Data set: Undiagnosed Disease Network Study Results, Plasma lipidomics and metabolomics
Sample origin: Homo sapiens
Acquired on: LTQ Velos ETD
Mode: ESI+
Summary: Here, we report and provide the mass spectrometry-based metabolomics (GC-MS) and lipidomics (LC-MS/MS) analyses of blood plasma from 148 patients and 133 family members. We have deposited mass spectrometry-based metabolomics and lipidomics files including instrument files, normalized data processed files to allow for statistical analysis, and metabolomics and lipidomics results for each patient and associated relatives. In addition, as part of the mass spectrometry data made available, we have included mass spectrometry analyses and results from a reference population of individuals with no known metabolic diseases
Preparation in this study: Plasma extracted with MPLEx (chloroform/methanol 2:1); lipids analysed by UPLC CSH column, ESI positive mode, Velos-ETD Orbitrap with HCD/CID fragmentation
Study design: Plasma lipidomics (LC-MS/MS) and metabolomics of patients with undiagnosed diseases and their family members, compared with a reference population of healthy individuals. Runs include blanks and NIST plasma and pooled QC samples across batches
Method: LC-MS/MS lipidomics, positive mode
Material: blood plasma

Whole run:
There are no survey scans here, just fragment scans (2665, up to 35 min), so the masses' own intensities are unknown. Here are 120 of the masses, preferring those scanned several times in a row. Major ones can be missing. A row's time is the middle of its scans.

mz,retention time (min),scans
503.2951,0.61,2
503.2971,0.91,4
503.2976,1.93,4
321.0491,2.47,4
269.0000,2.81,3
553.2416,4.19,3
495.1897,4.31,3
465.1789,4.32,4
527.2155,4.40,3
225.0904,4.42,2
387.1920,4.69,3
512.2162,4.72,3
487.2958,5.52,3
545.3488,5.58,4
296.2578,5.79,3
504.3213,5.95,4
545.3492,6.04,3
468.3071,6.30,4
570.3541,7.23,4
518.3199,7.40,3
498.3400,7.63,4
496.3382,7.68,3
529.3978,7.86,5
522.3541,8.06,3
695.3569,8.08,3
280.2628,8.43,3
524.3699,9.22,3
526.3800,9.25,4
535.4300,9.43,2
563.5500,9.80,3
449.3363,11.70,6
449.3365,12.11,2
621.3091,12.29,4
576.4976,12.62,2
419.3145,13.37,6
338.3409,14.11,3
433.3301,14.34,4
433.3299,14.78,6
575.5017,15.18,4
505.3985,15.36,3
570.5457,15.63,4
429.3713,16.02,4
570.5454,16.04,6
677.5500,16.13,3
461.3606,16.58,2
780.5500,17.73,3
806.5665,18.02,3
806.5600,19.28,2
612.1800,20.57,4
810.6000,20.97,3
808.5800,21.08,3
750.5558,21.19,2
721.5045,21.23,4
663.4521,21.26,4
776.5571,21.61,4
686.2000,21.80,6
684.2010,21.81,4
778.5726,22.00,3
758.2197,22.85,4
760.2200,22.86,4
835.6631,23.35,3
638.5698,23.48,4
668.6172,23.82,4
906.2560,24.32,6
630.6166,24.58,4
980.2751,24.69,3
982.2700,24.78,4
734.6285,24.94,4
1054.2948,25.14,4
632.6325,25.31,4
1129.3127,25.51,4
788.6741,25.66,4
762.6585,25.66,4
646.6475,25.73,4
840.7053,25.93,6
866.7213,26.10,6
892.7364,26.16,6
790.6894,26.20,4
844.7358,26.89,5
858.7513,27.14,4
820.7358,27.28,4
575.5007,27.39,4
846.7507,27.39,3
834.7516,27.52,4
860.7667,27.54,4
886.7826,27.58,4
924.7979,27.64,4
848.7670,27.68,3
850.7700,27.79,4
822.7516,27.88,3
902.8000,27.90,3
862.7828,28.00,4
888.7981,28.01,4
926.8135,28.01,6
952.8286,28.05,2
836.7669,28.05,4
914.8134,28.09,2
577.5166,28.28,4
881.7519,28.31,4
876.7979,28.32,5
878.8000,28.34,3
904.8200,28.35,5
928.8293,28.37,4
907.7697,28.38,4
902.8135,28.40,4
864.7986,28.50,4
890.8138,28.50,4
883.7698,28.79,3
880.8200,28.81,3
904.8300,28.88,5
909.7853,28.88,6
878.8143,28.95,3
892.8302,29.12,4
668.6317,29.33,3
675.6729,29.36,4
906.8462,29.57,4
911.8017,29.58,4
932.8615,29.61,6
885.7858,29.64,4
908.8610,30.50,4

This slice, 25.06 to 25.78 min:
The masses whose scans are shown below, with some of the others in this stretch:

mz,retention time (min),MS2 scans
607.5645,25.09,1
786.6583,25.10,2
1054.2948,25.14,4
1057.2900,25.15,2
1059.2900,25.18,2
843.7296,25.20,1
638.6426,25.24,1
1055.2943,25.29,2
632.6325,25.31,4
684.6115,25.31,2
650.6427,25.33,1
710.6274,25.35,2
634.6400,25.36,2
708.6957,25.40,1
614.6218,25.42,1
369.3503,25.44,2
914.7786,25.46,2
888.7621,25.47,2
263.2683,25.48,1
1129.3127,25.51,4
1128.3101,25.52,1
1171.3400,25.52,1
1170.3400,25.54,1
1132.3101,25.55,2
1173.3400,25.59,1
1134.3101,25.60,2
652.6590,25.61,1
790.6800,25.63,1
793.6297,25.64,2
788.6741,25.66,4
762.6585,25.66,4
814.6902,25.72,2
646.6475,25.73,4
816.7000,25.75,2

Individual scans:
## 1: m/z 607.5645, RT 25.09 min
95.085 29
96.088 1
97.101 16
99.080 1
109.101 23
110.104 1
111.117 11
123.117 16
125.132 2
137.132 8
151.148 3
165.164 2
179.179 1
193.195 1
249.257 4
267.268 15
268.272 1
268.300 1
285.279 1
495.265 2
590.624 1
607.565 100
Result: Ion formula C39H75O4+; adduct and structure open. Estimated probability 1.00. Likely class: Glycerolipids.
Peak formulas, by exact mass:
95.085 = C7H11+
97.101 = C7H13+
109.101 = C8H13+
111.117 = C8H15+
123.117 = C9H15+
125.132 = C9H17+
137.132 = C10H17+
151.148 = C11H19+
165.164 = C12H21+
179.179 = C13H23+
249.257 = C18H33+
267.268 = C18H35O+
607.565 = C39H75O4+ (precursor)

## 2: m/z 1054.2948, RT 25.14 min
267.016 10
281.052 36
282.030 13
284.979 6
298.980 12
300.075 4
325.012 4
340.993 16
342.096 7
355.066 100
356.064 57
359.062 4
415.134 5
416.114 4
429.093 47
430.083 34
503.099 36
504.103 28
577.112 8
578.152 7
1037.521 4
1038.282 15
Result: Likely siloxane background ion. This scan alone may not settle the call. Estimated probability 0.93.

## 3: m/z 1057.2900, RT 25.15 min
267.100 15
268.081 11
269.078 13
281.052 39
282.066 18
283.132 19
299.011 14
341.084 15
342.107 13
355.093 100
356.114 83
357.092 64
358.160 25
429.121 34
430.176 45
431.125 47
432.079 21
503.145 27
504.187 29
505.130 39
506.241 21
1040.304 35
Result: Likely siloxane background ion. This scan alone may not settle the call. Estimated probability 0.93.

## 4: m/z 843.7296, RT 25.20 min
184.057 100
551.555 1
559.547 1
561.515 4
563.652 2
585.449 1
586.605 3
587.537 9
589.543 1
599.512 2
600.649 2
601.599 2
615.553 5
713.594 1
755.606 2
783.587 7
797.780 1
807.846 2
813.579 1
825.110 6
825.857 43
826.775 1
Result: Ion formula probably C49H100N2O6P+. This scan alone may not settle the call.

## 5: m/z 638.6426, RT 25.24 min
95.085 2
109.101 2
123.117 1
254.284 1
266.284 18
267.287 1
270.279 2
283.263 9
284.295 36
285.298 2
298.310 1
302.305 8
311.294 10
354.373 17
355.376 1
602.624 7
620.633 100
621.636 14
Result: Likely the lipid Cer 41:0;O2 (C41H83NO3, [M+H]+). Estimated probability 0.81.
Peak formulas, by exact mass:
266.284 = C18H36N+
283.263 = C18H35O2+
284.295 = C18H38NO+
302.305 = C18H40NO2+
311.294 = C20H39O2+
354.373 = C23H48NO+
602.624 = C41H80NO+
620.633 = C41H82NO2+

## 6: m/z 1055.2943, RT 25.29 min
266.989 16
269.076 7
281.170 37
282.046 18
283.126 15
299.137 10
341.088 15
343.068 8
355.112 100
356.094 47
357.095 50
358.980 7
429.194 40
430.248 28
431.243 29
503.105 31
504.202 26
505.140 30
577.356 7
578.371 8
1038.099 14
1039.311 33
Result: Likely siloxane background ion. This scan alone may not settle the call. Estimated probability 0.93.

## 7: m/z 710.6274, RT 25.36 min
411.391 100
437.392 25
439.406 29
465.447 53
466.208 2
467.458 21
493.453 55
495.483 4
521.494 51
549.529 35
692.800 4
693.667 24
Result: Ion formula C43H84NO6+; adduct and structure open. This scan alone may not settle the call.

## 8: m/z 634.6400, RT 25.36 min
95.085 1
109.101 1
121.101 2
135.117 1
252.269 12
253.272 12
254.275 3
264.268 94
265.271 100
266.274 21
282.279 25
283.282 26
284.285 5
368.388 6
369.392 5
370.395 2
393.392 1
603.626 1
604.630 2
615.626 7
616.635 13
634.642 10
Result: Ion formula probably C42H82NO2+. What was isolated is the M+2 isotope of that ion.

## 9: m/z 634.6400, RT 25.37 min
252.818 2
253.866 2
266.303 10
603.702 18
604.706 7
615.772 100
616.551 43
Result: Likely inorganic or metal-containing ion. Estimated probability 0.65.

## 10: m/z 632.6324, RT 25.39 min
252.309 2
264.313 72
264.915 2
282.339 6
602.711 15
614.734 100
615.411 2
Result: Ion formula probably C42H82NO2+. This scan alone may not settle the call. Much of the strong signal is not assigned to this ion.

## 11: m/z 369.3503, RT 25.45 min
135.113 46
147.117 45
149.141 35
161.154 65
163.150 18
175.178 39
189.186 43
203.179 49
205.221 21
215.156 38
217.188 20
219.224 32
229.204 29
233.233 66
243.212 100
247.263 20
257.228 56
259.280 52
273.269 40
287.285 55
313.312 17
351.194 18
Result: Ion formula C27H45+; adduct and structure open. This scan alone may not settle the call. Much of the strong signal is not assigned to this ion.

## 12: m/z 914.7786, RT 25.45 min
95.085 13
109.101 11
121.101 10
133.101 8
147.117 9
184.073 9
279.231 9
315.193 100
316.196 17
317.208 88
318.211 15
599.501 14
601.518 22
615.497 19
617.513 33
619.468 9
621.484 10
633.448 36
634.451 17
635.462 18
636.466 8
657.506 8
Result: Ion formula probably C57H104NO7+.

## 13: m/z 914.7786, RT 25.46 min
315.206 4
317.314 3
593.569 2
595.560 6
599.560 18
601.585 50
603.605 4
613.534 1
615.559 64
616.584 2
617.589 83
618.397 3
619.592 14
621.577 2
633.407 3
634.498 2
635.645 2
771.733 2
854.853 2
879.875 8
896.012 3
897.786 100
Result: Ion formula probably C57H104NO7+. This scan alone may not settle the call. Estimated probability 0.87.
Peak formulas, by exact mass:
599.560 = C37H75O5+
615.559 = C40H73NO3+•
617.589 = C44H75N+•

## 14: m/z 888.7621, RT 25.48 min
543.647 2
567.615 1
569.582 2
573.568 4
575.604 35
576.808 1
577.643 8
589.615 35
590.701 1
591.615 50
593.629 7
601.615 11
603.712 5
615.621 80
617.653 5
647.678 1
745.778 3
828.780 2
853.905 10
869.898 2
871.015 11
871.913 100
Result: Ion formula C55H102NO7+; adduct and structure open. This scan alone may not settle the call.

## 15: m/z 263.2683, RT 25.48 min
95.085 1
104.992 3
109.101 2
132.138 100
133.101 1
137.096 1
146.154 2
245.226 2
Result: Ion formula probably C14H35N2O2+. Estimated probability 0.74.
Peak formulas, by exact mass:
132.138 = C7H18NO+

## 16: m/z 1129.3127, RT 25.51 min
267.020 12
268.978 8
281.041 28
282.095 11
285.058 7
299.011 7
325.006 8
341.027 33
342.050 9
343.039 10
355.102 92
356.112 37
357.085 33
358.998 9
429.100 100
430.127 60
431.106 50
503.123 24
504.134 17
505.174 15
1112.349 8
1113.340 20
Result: Likely siloxane background ion. This scan alone may not settle the call. Estimated probability 0.93.

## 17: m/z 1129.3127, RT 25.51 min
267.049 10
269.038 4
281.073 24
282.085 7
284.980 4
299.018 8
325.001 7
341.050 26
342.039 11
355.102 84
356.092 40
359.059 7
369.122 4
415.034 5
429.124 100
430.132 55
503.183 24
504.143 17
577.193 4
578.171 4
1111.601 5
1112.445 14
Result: Likely siloxane background ion. This scan alone may not settle the call. Estimated probability 0.93.

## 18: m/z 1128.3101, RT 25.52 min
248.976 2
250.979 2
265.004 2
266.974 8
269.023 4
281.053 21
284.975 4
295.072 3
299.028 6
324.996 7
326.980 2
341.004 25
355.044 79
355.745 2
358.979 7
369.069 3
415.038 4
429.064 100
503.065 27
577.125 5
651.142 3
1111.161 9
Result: Likely siloxane background ion. This scan alone may not settle the call. Estimated probability 0.93.

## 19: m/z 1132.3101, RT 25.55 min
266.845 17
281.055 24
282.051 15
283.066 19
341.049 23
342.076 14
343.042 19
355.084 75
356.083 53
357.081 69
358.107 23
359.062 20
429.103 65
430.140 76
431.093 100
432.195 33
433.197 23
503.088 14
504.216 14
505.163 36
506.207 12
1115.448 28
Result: Likely siloxane background ion. This scan alone may not settle the call. Estimated probability 0.93.

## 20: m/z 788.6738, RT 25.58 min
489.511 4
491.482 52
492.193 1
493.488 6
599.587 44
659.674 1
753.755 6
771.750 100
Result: Ion formula probably C49H90NO6+. This scan alone may not settle the call. Much of the strong signal is not assigned to this ion.

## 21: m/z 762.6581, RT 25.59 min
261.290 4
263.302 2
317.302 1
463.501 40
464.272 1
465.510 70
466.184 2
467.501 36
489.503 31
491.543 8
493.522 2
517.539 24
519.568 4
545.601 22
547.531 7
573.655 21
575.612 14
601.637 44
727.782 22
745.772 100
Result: Ion formula C47H88NO6+; adduct and structure open. This scan alone may not settle the call.

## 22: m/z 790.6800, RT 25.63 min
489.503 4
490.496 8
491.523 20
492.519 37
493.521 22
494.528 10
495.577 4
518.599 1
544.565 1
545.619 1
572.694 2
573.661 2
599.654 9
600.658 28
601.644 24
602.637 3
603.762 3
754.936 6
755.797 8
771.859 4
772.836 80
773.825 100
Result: Ion formula probably C49H90NO6+. What was isolated is the M+2 isotope of that ion.

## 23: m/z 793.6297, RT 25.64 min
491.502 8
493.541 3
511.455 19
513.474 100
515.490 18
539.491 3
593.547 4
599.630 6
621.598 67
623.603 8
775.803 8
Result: Ion formula C49H86NaO6+; adduct and structure open. This scan alone may not settle the call.

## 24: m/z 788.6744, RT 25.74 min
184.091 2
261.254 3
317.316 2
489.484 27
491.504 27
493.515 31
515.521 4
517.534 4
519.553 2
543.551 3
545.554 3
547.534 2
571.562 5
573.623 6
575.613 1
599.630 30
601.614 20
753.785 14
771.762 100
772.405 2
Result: Ion formula C49H90NO6+; adduct and structure open. This scan alone may not settle the call.

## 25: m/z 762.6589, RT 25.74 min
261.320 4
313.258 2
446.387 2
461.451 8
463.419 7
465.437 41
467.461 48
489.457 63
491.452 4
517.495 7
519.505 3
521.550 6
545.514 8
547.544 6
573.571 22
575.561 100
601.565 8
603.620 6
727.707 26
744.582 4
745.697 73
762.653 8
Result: Ion formula C47H88NO6+; adduct and structure open. This scan alone may not settle the call.

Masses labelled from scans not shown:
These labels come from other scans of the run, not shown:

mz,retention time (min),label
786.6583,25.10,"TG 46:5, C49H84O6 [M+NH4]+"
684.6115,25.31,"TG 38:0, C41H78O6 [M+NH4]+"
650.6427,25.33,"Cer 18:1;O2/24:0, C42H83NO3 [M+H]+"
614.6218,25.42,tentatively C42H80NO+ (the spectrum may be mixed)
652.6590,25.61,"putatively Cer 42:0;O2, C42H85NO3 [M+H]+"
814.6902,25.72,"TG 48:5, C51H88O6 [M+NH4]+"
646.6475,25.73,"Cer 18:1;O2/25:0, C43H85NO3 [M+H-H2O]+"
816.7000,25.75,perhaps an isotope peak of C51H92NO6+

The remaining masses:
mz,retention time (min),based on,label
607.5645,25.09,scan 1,C39H75O4+
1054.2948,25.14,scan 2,probably a siloxane background ion
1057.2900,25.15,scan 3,probably a siloxane background ion
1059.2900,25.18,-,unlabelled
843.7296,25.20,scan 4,tentatively C49H100N2O6P+
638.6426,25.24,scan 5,"likely Cer 41:0;O2, C41H83NO3 [M+H]+"
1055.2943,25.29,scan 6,probably a siloxane background ion
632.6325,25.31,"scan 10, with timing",probably [M+H-H2O]+ of the molecule that gives 650.6427 (Cer 18:1;O2/24:0)
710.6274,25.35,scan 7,probably C43H84NO6+
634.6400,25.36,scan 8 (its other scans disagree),perhaps an isotope peak of C42H82NO2+
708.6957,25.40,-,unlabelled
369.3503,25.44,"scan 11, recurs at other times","probably C27H45+ (the spectrum may be mixed) (perhaps background, or a peak's tail)"
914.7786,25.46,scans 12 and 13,tentatively C57H104NO7+
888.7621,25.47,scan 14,probably C55H102NO7+
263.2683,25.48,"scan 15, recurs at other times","tentatively C14H35N2O2+ (perhaps background, or a peak's tail)"
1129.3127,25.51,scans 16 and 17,probably a siloxane background ion
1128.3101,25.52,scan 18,probably a siloxane background ion
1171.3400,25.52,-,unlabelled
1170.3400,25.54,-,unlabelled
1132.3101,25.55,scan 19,probably a siloxane background ion
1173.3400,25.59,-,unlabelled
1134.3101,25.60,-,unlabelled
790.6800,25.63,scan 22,perhaps an isotope peak of C49H90NO6+
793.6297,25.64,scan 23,probably C49H86NaO6+
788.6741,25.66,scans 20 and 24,tentatively C49H90NO6+ (the spectrum may be mixed)
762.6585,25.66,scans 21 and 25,probably C47H88NO6+

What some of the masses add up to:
- At 25.33 min, 2 masses probably come from one molecule, Cer 18:1;O2/24:0 (C42H83NO3): 650.6427 [M+H]+ and 632.6325 [M+H-H2O]+.